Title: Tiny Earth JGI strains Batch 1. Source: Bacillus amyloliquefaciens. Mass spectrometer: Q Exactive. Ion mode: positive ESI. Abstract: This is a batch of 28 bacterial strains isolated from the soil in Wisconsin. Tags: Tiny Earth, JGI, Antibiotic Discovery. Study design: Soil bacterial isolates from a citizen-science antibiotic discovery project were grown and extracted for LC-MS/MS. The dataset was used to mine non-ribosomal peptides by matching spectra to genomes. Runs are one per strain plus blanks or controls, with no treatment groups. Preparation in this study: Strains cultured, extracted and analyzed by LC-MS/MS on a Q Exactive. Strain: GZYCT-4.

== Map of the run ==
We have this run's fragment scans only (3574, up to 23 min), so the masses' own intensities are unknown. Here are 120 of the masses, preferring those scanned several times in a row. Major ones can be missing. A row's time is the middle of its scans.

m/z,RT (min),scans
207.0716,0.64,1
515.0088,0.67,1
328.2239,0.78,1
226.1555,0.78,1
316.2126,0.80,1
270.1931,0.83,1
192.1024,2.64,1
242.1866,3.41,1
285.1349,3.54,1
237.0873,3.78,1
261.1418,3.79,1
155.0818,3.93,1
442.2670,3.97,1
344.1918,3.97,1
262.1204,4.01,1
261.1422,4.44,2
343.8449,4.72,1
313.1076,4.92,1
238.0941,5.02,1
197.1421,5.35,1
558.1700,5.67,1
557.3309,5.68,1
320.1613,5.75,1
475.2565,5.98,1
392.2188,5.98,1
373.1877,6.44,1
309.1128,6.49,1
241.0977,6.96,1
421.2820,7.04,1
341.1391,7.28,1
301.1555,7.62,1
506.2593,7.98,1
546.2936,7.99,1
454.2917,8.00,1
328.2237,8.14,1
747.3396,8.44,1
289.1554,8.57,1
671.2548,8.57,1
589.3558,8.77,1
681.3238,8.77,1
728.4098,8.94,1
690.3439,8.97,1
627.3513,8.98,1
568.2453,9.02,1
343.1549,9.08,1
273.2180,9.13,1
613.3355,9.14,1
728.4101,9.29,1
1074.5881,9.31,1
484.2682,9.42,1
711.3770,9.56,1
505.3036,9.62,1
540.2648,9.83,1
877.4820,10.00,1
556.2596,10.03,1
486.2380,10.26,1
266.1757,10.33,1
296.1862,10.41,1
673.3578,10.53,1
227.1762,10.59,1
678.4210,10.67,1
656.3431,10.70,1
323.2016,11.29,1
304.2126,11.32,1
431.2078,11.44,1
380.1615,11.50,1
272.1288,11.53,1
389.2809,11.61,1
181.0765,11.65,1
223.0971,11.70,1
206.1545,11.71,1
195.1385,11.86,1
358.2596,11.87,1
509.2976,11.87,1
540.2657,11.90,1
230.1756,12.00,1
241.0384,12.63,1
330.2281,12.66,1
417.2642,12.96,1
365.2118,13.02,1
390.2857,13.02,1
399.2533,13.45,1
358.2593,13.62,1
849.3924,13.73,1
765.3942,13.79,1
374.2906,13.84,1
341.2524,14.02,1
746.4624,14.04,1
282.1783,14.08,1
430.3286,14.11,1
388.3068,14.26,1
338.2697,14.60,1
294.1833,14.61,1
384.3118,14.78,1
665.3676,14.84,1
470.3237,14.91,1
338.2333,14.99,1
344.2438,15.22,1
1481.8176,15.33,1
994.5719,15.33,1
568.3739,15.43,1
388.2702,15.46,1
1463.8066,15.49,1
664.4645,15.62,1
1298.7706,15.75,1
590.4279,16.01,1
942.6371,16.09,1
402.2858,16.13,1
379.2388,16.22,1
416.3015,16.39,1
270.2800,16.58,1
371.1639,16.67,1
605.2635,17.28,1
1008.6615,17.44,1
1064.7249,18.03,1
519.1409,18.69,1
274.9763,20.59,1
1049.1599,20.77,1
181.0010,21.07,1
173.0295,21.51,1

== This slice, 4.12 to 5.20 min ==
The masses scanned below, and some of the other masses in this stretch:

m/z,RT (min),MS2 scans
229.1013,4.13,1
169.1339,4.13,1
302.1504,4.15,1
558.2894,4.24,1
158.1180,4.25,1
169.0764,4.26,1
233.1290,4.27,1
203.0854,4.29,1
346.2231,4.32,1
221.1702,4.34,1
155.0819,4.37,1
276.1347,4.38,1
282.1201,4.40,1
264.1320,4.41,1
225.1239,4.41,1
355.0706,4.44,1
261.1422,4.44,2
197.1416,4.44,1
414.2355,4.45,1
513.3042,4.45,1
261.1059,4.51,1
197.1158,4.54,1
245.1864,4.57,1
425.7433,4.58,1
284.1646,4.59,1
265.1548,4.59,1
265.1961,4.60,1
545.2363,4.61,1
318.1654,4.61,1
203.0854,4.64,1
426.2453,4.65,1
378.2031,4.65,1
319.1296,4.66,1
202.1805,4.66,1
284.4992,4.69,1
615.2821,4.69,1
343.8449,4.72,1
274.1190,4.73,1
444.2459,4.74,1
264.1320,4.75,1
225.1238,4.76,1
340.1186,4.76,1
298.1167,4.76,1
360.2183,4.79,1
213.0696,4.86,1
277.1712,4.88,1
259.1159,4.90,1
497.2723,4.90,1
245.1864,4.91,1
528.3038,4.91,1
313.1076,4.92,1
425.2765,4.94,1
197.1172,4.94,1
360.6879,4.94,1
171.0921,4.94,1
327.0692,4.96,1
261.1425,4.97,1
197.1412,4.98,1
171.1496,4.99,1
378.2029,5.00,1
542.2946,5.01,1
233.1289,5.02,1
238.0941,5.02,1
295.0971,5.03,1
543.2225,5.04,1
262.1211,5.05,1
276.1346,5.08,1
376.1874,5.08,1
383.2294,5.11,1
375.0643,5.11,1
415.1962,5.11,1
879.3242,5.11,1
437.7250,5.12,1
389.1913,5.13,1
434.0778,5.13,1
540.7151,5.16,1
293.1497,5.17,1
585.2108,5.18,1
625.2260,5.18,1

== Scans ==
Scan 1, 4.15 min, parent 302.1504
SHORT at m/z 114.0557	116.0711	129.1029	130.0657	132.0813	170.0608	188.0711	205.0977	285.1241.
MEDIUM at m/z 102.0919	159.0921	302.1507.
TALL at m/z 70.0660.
Likely formula C16H19N3O3 ([M+H]+, ion C16H20N3O3+). Likely class: Carboxylic acids and derivatives.
Structure candidates for C16H19N3O3 [M+H]+, most likely first:
0.61 prolyltryptophan, O=C(O)C(Cc1c[nH]c2ccccc12)NC(=O)C1CCCN1
0.39 none of these
Peaks:
m/z 302.1507 precursor
m/z 285.1241 C16H17N2O3+ loss of NH3
m/z 205.0977 C11H13N2O2+ loss of C5H7NO
m/z 188.0711 C11H10NO2+
m/z 159.0921 C10H11N2+
m/z 130.0657 C9H8N+
m/z 129.1029 C6H13N2O+
m/z 102.0919 C5H12NO+
m/z 70.0660 C4H8N+

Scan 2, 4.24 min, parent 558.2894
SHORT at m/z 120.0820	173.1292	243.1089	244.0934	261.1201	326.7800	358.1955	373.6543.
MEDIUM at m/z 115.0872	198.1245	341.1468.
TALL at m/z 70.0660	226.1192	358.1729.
Likely formula C23H39N7O9 ([M+H]+, ion C23H40N7O9+).
Structure candidates for C23H39N7O9 [M+H]+, most likely first:
0.06 CC(C)CC(NC(=O)C(N)CO)C(=O)N1CCCC1C(=O)NC(CCC(N)=O)C(=O)NC(CC(N)=O)C(=O)O
0.06 CCC(C)C(NC(=O)C(N)CO)C(=O)N1CCCC1C(=O)NC(CCC(N)=O)C(=O)NC(CC(N)=O)C(=O)O (in silico)
0.88 none of these
Peaks:
m/z 358.1729 C14H24N5O6+
m/z 341.1468 C14H21N4O6+
m/z 261.1201 C9H17N4O5+
m/z 244.0934 C9H14N3O5+
m/z 226.1192 C10H16N3O3+
m/z 198.1245 C9H16N3O2+
m/z 173.1292 C8H17N2O2+
m/z 115.0872 C5H11N2O+
m/z 70.0660 C4H8N+

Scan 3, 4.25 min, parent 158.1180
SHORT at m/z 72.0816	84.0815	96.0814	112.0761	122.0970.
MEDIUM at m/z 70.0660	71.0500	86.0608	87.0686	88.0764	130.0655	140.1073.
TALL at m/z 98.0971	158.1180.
Likely formula C8H15NO2 ([M+H]+, ion C8H16NO2+).
Peaks:
m/z 158.1180 precursor
m/z 140.1073 C8H14NO+ loss of H2O
m/z 122.0970 C8H12N+ loss of 2 H2O
m/z 98.0971 C6H12N+ loss of C2H4O2
m/z 96.0814 C6H10N+ loss of C2H6O2
m/z 88.0764 C4H10NO+ loss of C4H6O
m/z 86.0608 C4H8NO+ loss of C4H8O
m/z 72.0816 C4H10N+ loss of C4H6O2
m/z 71.0500 C4H7O+ loss of C4H9NO
m/z 70.0660 C4H8N+ loss of C4H8O2

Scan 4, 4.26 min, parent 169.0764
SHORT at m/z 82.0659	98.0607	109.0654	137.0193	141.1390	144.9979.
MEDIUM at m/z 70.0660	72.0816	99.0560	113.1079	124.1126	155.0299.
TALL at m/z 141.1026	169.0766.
Ion formula probably C11H9N2+. May be an in-source fragment.

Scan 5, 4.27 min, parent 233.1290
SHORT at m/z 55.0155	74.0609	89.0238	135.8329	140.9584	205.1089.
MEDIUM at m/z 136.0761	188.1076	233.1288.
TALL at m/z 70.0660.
Ion formula C13H17N2O2+; adduct and structure open.
Peaks:
m/z 233.1288 precursor
m/z 188.1076 C12H14NO+ loss of CH3NO
m/z 136.0761 C8H10NO+ loss of C5H7NO
m/z 70.0660 C4H8N+

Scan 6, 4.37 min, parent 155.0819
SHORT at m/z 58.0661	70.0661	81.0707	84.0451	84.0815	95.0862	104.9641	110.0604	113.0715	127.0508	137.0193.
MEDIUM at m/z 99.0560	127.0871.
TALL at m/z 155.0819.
Ion formula C7H11N2O2+; adduct and structure open.
Peaks:
m/z 155.0819 precursor
m/z 127.0871 C6H11N2O+ loss of CO
m/z 127.0508 C5H7N2O2+ loss of C2H4
m/z 113.0715 C5H9N2O+ loss of C2H2O
m/z 110.0604 C6H8NO+ loss of CH3NO
m/z 99.0560 C4H7N2O+ loss of C3H4O
m/z 84.0815 C5H10N+ loss of C2HNO2
m/z 84.0451 C4H6NO+ loss of C3H5NO
m/z 81.0707 C6H9+ loss of CH2N2O2
m/z 70.0661 C4H8N+ loss of C3H3NO2
m/z 58.0661 C3H8N+ loss of C4H3NO2

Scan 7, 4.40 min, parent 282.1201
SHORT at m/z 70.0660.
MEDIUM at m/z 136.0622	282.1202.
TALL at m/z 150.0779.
Ion formula C11H16N5O4+; adduct and structure open.
Peaks:
m/z 282.1202 precursor
m/z 150.0779 C6H8N5+
m/z 136.0622 C5H6N5+

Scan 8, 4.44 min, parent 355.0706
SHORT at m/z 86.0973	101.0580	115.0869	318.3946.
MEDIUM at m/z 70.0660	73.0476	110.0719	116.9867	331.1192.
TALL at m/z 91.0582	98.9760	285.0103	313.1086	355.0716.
Likely siloxane background ion. This scan alone may not settle the call.

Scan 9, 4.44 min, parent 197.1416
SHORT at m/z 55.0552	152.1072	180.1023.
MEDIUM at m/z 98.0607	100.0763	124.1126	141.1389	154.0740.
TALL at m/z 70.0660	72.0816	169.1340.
Fragments with one fitting formula: 169.1340 C9H17N2O+, 141.1389 C8H17N2+, 124.1126 C8H14N+, 100.0763 C5H10NO+, 98.0607 C5H8NO+. Formula: undetermined. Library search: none.

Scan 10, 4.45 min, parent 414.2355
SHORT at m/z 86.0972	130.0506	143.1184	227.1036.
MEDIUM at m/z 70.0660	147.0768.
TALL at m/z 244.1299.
Likely formula C18H31N5O6 ([M+H]+, ion C18H32N5O6+).
Structure candidates for C18H31N5O6 [M+H]+, most likely first:
0.06 CC(C)CC(NC(=O)CN)C(=O)N1CCCC1C(=O)NC(CCC(N)=O)C(=O)O (in silico)
0.05 CCC(C)C(NC(=O)CN)C(=O)N1CCCC1C(=O)NC(CCC(N)=O)C(=O)O (in silico)
0.89 none of these
Peaks:
m/z 244.1299 C10H18N3O4+
m/z 227.1036 C10H15N2O4+
m/z 147.0768 C5H11N2O3+
m/z 143.1184 C7H15N2O+
m/z 86.0972 C5H12N+
m/z 70.0660 C4H8N+

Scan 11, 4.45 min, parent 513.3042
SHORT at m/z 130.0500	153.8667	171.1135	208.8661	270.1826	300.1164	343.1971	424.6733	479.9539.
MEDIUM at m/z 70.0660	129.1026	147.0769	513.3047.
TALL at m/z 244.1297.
Likely formula C23H40N6O7 ([M+H]+, ion C23H41N6O7+).
Structure candidates for C23H40N6O7 [M+H]+, most likely first:
0.16 CC(=O)NC(CCCCN)C(=O)NC(C(=O)N1CCCC1C(=O)NC(CCC(N)=O)C(=O)O)C(C)C (in silico)
0.84 none of these
Peaks:
m/z 513.3047 precursor
m/z 270.1826 C13H24N3O3+
m/z 244.1297 C10H18N3O4+
m/z 171.1135 C8H15N2O2+
m/z 147.0769 C5H11N2O3+
m/z 130.0500 C5H8NO3+
m/z 129.1026 C6H13N2O+
m/z 70.0660 C4H8N+

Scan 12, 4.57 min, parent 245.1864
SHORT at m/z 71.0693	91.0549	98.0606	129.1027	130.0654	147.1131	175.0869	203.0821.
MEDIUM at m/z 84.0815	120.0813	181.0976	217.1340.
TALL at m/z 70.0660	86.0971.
Likely formula C12H24N2O3 ([M+H]+, ion C12H25N2O3+). Likely class: Carboxylic acids and derivatives.
Structure candidates for C12H24N2O3 [M+H]+, most likely first:
0.08 Isoleucylisoleucine, CCC(C)C(N)C(=O)NC(C(=O)O)C(C)CC
0.06 H-Leu-Ile-OH, CCC(C)C(NC(=O)C(N)CC(C)C)C(=O)O
0.05 Leucylleucine, CC(C)CC(N)C(=O)NC(CC(C)C)C(=O)O
0.04 H-Ile-Leu-OH, CCC(C)C(N)C(=O)NC(CC(C)C)C(=O)O
0.77 none of these
Peaks:
m/z 147.1131 C6H15N2O2+ loss of C6H10O
m/z 130.0654 C9H8N+
m/z 129.1027 C6H13N2O+
m/z 120.0813 C8H10N+
m/z 98.0606 C5H8NO+
m/z 91.0549 C7H7+
m/z 86.0971 C5H12N+
m/z 84.0815 C5H10N+
m/z 70.0660 C4H8N+

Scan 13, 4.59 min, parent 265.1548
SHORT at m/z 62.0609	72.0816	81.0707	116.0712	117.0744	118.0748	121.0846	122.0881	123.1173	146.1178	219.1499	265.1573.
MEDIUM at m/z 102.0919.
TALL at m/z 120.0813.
Ion formula probably C14H21N2O3+.
Structure candidates for C14H20N2O3 [M+H]+, most likely first:
0.17 Phenylalanylvaline, CC(C)C(NC(=O)C(N)Cc1ccccc1)C(=O)O
0.83 none of these
Peaks:
m/z 265.1573 precursor
m/z 146.1178 C7H16NO2+
m/z 123.1173 C9H15+
m/z 120.0813 C8H10N+
m/z 116.0712 C5H10NO2+
m/z 102.0919 C5H12NO+
m/z 72.0816 C4H10N+

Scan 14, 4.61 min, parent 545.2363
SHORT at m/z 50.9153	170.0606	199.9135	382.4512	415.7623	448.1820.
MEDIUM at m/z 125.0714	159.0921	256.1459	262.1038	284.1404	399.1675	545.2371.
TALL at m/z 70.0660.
Likely formula C25H32N6O8 ([M+H]+, ion C25H33N6O8+). Likely class: Polypeptides.
Structure candidates for C25H32N6O8 [M+H]+, most likely first:
0.22 NC(=O)CCC(NC(=O)C(CC(=O)O)NC(=O)C(Cc1c[nH]c2ccccc12)NC(=O)C1CCCN1)C(=O)O (in silico)
0.78 none of these
Peaks:
m/z 545.2371 precursor
m/z 399.1675 C20H23N4O5+
m/z 284.1404 C16H18N3O2+
m/z 262.1038 C9H16N3O6+
m/z 256.1459 C15H18N3O+
m/z 170.0606 C11H8NO+
m/z 159.0921 C10H11N2+
m/z 125.0714 C6H9N2O+
m/z 70.0660 C4H8N+

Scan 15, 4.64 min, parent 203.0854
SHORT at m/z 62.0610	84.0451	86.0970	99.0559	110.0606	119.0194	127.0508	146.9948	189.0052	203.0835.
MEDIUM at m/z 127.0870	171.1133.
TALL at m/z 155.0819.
Ion formula C8H15N2O2S+; adduct and structure open.
Peaks:
m/z 203.0835 precursor
m/z 171.1133 C8H15N2O2+ loss of S
m/z 155.0819 C7H11N2O2+ loss of CH4S
m/z 127.0870 C6H11N2O+ loss of C2H4OS
m/z 99.0559 C4H7N2O+

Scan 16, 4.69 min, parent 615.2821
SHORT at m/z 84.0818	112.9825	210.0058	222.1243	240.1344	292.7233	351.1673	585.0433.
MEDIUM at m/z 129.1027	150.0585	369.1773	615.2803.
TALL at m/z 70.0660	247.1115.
Likely formula C26H42N6O9S ([M+H]+, ion C26H43N6O9S+).
Structure candidates for C26H42N6O9S [M+H]+, most likely first:
0.21 CSCCC(NC(=O)C1CCCN1C(=O)C(CCC(=O)O)NC(=O)C(CCCCN)NC(=O)C1CCC(=O)N1)C(=O)O (in silico)
0.79 none of these
Peaks:
m/z 615.2803 precursor
m/z 247.1115 C10H19N2O3S+
m/z 240.1344 C11H18N3O3+
m/z 222.1243 C11H16N3O2+
m/z 150.0585 C5H12NO2S+
m/z 129.1027 C6H13N2O+
m/z 84.0818 C5H10N+
m/z 70.0660 C4H8N+

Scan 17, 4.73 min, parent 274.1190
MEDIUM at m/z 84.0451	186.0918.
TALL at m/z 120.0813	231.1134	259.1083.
Likely formula C14H15N3O3 ([M+H]+, ion C14H16N3O3+).
Peaks:
m/z 231.1134 C13H15N2O2+ loss of HNCO
m/z 186.0918 C12H12NO+ loss of C2H4N2O2
m/z 120.0813 C8H10N+
m/z 84.0451 C4H6NO+

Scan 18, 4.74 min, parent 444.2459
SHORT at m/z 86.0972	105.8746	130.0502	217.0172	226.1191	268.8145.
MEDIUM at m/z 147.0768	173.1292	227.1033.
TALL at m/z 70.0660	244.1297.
Likely formula C19H33N5O7 ([M+H]+, ion C19H34N5O7+).
Peaks:
m/z 244.1297 C10H18N3O4+
m/z 227.1033 C10H15N2O4+
m/z 173.1292 C8H17N2O2+
m/z 147.0768 C5H11N2O3+
m/z 130.0502 C5H8NO3+
m/z 86.0972 C5H12N+
m/z 70.0660 C4H8N+

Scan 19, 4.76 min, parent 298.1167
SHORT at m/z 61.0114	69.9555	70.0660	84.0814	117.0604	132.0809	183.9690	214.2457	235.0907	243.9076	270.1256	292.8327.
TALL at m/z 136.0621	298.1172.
Ion formula C14H17N3NaO3+; adduct and structure open. Another ion of the same compound would help confirm this.
Peaks:
m/z 298.1172 precursor
m/z 84.0814 C5H10N+
m/z 70.0660 C4H8N+

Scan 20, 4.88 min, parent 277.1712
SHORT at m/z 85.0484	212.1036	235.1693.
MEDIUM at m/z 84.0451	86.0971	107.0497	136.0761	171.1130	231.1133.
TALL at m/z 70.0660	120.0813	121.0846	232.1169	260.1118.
Fragments with one fitting formula: 171.1130 C8H15N2O2+, 120.0813 C8H10N+, 86.0971 C5H12N+, 84.0451 C4H6NO+. Possible markers: 120.0813 (phenylalanine immonium), 86.0971 (leucine or isoleucine immonium), 84.0451 (glutamate or glutamine fragment). Formula: undetermined. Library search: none.

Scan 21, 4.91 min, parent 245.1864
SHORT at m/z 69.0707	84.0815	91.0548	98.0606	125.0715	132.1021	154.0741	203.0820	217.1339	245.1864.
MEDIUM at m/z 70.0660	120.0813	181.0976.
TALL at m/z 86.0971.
Likely formula C12H24N2O3 ([M+H]+, ion C12H25N2O3+).
Structure candidates for C12H24N2O3 [M+H]+, most likely first:
0.08 Isoleucylisoleucine, CCC(C)C(N)C(=O)NC(C(=O)O)C(C)CC
0.06 H-Leu-Ile-OH, CCC(C)C(NC(=O)C(N)CC(C)C)C(=O)O
0.05 Leucylleucine, CC(C)CC(N)C(=O)NC(CC(C)C)C(=O)O
0.04 H-Ile-Leu-OH, CCC(C)C(N)C(=O)NC(CC(C)C)C(=O)O
0.77 none of these
Peaks:
m/z 245.1864 precursor
m/z 132.1021 C6H14NO2+
m/z 120.0813 C8H10N+
m/z 98.0606 C5H8NO+
m/z 86.0971 C5H12N+
m/z 70.0660 C4H8N+

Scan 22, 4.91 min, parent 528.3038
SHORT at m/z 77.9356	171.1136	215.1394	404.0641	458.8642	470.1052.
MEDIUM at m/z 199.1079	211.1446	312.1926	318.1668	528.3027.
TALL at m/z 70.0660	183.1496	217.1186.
Likely formula C24H41N5O8 ([M+H]+, ion C24H42N5O8+).
Structure candidates for C24H41N5O8 [M+H]+, most likely first:
0.07 CCC(C)C(NC(=O)C1CCCN1)C(=O)NC(C(=O)N1CCCC1C(=O)NC(C(=O)O)C(C)O)C(C)O (in silico)
0.03 CC(C)CC(NC(=O)C1CCCN1)C(=O)NC(C(=O)N1CCCC1C(=O)NC(C(=O)O)C(C)O)C(C)O (in silico)
0.90 none of these
Peaks:
m/z 528.3027 precursor
m/z 318.1668 C13H24N3O6+
m/z 312.1926 C15H26N3O4+
m/z 217.1186 C9H17N2O4+
m/z 215.1394 C10H19N2O3+
m/z 211.1446 C11H19N2O2+
m/z 199.1079 C9H15N2O3+
m/z 183.1496 C10H19N2O+
m/z 171.1136 C8H15N2O2+
m/z 70.0660 C4H8N+

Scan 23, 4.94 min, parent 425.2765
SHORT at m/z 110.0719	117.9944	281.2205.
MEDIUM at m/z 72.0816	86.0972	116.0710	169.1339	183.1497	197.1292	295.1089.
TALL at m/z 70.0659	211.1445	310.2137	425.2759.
Likely formula C21H36N4O5 ([M+H]+, ion C21H37N4O5+).
Structure candidates for C21H36N4O5 [M+H]+, most likely first:
0.11 CC(C)CC(N)C(=O)N1CCCC1C(=O)NC(C(=O)N1CCCC1C(=O)O)C(C)C (in silico)
0.03 CCC(C)C(N)C(=O)N1CCCC1C(=O)NC(C(=O)N1CCCC1C(=O)O)C(C)C (in silico)
0.86 none of these
Peaks:
m/z 425.2759 precursor
m/z 310.2137 C16H28N3O3+
m/z 211.1445 C11H19N2O2+
m/z 197.1292 C10H17N2O2+
m/z 183.1497 C10H19N2O+
m/z 169.1339 C9H17N2O+
m/z 116.0710 C5H10NO2+
m/z 110.0719 C5H8N3+
m/z 86.0972 C5H12N+
m/z 72.0816 C4H10N+
m/z 70.0659 C4H8N+

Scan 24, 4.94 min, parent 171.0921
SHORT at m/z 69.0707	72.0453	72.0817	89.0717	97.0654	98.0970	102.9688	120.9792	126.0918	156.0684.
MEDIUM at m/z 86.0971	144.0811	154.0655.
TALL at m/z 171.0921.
Ion formula C11H11N2+; adduct and structure open.
Peaks:
m/z 171.0921 precursor
m/z 156.0684 C10H8N2+•
m/z 154.0655 C11H8N+ loss of NH3
m/z 144.0811 C10H10N+ loss of HCN

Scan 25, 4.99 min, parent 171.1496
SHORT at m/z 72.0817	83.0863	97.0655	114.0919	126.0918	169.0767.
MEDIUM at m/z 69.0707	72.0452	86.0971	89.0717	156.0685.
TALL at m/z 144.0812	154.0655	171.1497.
Likely formula C9H18N2O ([M+H]+, ion C9H19N2O+).

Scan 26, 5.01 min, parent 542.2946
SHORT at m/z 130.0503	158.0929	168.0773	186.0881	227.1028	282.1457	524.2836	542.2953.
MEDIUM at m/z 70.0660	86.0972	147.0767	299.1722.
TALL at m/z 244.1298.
Likely formula C23H39N7O8 ([M+H]+, ion C23H40N7O8+).
Structure candidates for C23H39N7O8 [M+H]+, most likely first:
0.10 CC(C)CC(NC(=O)CNC(=O)C(N)CCC(N)=O)C(=O)N1CCCC1C(=O)NC(CCC(N)=O)C(=O)O (in silico)
0.03 CCC(C)C(NC(=O)CNC(=O)C(N)CCC(N)=O)C(=O)N1CCCC1C(=O)NC(CCC(N)=O)C(=O)O (in silico)
0.87 none of these
Peaks:
m/z 542.2953 precursor
m/z 524.2836 C23H38N7O7+ loss of H2O
m/z 299.1722 C13H23N4O4+
m/z 282.1457 C13H20N3O4+
m/z 244.1298 C10H18N3O4+
m/z 227.1028 C10H15N2O4+
m/z 186.0881 C7H12N3O3+
m/z 168.0773 C7H10N3O2+
m/z 147.0767 C5H11N2O3+
m/z 130.0503 C5H8NO3+
m/z 86.0972 C5H12N+
m/z 70.0660 C4H8N+

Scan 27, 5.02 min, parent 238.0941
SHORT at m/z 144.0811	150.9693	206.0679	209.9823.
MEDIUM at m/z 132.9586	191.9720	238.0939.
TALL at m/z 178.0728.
Losses from the precursor: C2H4O2 to 178.0728. Formula: undetermined. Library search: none.

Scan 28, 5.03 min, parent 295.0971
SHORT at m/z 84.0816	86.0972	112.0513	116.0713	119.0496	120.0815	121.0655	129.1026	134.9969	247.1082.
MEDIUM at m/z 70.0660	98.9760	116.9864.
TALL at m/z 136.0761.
Fragments with one fitting formula: 136.0761 C8H10NO+, 120.0815 C8H10N+, 116.0713 C5H10NO2+, 86.0972 C5H12N+. Possible markers: 136.0761 (tyrosine immonium). Formula: undetermined. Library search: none.

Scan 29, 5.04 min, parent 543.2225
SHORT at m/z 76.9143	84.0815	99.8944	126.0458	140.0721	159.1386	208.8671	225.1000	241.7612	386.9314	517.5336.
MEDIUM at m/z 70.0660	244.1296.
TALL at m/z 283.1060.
Ion formula C28H32N4NaO6+; adduct and structure open. Another ion of the same compound would help confirm this.
Peaks:
m/z 283.1060 C14H16N2NaO3+
m/z 244.1296 C10H18N3O4+
m/z 159.1386 C9H19O2+
m/z 140.0721 C7H10NO2+
m/z 84.0815 C5H10N+
m/z 70.0660 C4H8N+

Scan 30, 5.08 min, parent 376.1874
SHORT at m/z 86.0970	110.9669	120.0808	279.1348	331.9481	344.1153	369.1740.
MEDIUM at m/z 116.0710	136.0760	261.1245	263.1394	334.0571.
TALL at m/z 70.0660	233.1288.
[M+H]+ of C19H25N3O5; a weak lead is Pro-Tyr-Pro, O=C(NC(Cc1ccc(O)cc1)C(=O)N1CCCC1C(=O)O)C1CCCN1 or something close to it.
Structure candidates for C19H25N3O5 [M+H]+, most likely first:
0.37 Pro-Tyr-Pro, O=C(NC(Cc1ccc(O)cc1)C(=O)N1CCCC1C(=O)O)C1CCCN1
0.63 none of these
Peaks:
m/z 279.1348 C14H19N2O4+ loss of C5H7NO
m/z 263.1394 C14H19N2O3+
m/z 261.1245 C14H17N2O3+
m/z 233.1288 C13H17N2O2+
m/z 136.0760 C8H10NO+
m/z 116.0710 C5H10NO2+
m/z 70.0660 C4H8N+

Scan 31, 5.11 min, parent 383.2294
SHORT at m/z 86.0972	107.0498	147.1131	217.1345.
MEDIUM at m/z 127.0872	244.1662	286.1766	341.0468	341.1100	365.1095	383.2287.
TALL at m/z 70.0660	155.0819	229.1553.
Likely formula C18H30N4O5 ([M+H]+, ion C18H31N4O5+). Likely class: Polypeptides.
Structure candidates for C18H30N4O5 [M+H]+, most likely first:
0.13 CCC(C)C(NC(=O)C1CCCN1C(=O)CNC(=O)C1CCCN1)C(=O)O (in silico)
0.05 CC(C)CC(NC(=O)C1CCCN1C(=O)CNC(=O)C1CCCN1)C(=O)O (in silico)
0.82 none of these
Peaks:
m/z 383.2287 precursor
m/z 286.1766 C13H24N3O4+ loss of C5H7NO
m/z 244.1662 C11H22N3O3+
m/z 229.1553 C11H21N2O3+
m/z 217.1345 C13H17N2O+
m/z 155.0819 C7H11N2O2+
m/z 147.1131 C6H15N2O2+
m/z 127.0872 C6H11N2O+
m/z 107.0498 C7H7O+
m/z 86.0972 C5H12N+
m/z 70.0660 C4H8N+

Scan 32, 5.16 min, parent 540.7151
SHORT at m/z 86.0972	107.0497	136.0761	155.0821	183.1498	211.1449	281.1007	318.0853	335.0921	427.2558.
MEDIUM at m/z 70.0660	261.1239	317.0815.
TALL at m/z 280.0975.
Fragments with one fitting formula: 136.0761 C8H10NO+, 107.0497 C7H7O+. Formula: undetermined. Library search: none.

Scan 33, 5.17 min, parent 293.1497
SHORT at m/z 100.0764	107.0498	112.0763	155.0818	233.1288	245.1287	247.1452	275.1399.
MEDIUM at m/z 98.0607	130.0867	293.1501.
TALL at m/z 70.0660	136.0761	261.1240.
Likely formula C15H20N2O4 ([M+H]+, ion C15H21N2O4+).
Structure candidates for C15H20N2O4 [M+H]+, most likely first:
0.13 COCCCC1NC(=O)C(Cc2ccc(O)cc2)NC1=O (in silico)
0.87 none of these
Peaks:
m/z 293.1501 precursor
m/z 275.1399 C15H19N2O3+ loss of H2O
m/z 261.1240 C14H17N2O3+ loss of CH4O
m/z 247.1452 C14H19N2O2+ loss of CH2O2
m/z 233.1288 C13H17N2O2+ loss of C2H4O2
m/z 155.0818 C7H11N2O2+
m/z 136.0761 C8H10NO+
m/z 130.0867 C6H12NO2+
m/z 112.0763 C6H10NO+
m/z 107.0498 C7H7O+
m/z 98.0607 C5H8NO+
m/z 70.0660 C4H8N+

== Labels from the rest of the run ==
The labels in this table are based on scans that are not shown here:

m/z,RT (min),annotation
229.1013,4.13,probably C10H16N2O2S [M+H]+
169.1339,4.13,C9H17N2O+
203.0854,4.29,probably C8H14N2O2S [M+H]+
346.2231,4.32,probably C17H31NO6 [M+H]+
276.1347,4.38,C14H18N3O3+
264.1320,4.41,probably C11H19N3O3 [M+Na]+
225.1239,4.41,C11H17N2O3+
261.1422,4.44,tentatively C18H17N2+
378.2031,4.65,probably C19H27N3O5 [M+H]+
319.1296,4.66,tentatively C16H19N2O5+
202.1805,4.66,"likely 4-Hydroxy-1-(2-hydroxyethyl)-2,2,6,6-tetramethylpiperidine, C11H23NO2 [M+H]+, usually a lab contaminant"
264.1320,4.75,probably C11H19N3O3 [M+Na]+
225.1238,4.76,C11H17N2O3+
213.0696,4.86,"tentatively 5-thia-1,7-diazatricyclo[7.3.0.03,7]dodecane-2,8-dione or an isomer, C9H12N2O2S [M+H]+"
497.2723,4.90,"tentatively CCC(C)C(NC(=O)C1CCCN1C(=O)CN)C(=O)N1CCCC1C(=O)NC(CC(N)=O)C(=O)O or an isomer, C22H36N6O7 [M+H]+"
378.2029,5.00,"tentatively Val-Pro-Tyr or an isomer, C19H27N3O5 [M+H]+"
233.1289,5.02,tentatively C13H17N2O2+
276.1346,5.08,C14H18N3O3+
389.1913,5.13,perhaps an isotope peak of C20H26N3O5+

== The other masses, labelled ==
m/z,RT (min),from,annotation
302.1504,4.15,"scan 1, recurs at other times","probably C16H19N3O3 [M+H]+ (perhaps background, or a peak's tail)"
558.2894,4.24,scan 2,probably C23H39N7O9 [M+H]+
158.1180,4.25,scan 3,probably C8H15NO2 [M+H]+
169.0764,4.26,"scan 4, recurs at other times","tentatively C11H9N2+ (perhaps background, or a peak's tail)"
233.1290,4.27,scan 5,C13H17N2O2+
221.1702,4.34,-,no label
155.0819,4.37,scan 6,C7H11N2O2+
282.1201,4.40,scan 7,C11H16N5O4+
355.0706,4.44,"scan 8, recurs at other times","probably a siloxane background ion (perhaps background, or a peak's tail)"
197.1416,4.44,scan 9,no label
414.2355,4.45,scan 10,probably C18H31N5O6 [M+H]+
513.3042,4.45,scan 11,probably C23H40N6O7 [M+H]+
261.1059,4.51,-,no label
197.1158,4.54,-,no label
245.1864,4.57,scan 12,probably C12H24N2O3 [M+H]+
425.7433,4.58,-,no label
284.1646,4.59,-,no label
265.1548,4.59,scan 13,tentatively C14H21N2O3+
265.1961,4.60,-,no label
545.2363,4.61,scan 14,probably C25H32N6O8 [M+H]+
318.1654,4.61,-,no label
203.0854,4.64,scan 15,C8H15N2O2S+
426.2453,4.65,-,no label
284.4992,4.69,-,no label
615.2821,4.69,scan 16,probably C26H42N6O9S [M+H]+
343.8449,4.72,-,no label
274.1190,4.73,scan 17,probably C14H15N3O3 [M+H]+
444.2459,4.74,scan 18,probably C19H33N5O7 [M+H]+
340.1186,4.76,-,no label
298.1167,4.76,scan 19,probably C14H17N3NaO3+
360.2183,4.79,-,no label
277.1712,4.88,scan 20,no label
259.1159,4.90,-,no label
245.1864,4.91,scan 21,probably C12H24N2O3 [M+H]+
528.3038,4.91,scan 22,probably C24H41N5O8 [M+H]+
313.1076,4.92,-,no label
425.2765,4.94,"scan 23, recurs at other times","probably C21H36N4O5 [M+H]+ (perhaps background, or a peak's tail)"
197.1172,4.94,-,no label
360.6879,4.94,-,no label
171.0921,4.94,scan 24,C11H11N2+
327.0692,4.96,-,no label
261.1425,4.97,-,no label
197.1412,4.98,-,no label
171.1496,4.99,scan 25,probably C9H18N2O [M+H]+
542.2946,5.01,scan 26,probably C23H39N7O8 [M+H]+
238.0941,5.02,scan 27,no label
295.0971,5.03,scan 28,no label
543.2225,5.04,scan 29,probably C28H32N4NaO6+
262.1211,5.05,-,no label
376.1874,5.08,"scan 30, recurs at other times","tentatively Pro-Tyr-Pro or an isomer, C19H25N3O5 [M+H]+ (perhaps background, or a peak's tail)"
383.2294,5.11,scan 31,probably C18H30N4O5 [M+H]+
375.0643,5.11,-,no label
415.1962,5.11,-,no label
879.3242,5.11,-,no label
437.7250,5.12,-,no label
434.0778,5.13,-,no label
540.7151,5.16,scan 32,no label
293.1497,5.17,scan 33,probably C15H20N2O4 [M+H]+
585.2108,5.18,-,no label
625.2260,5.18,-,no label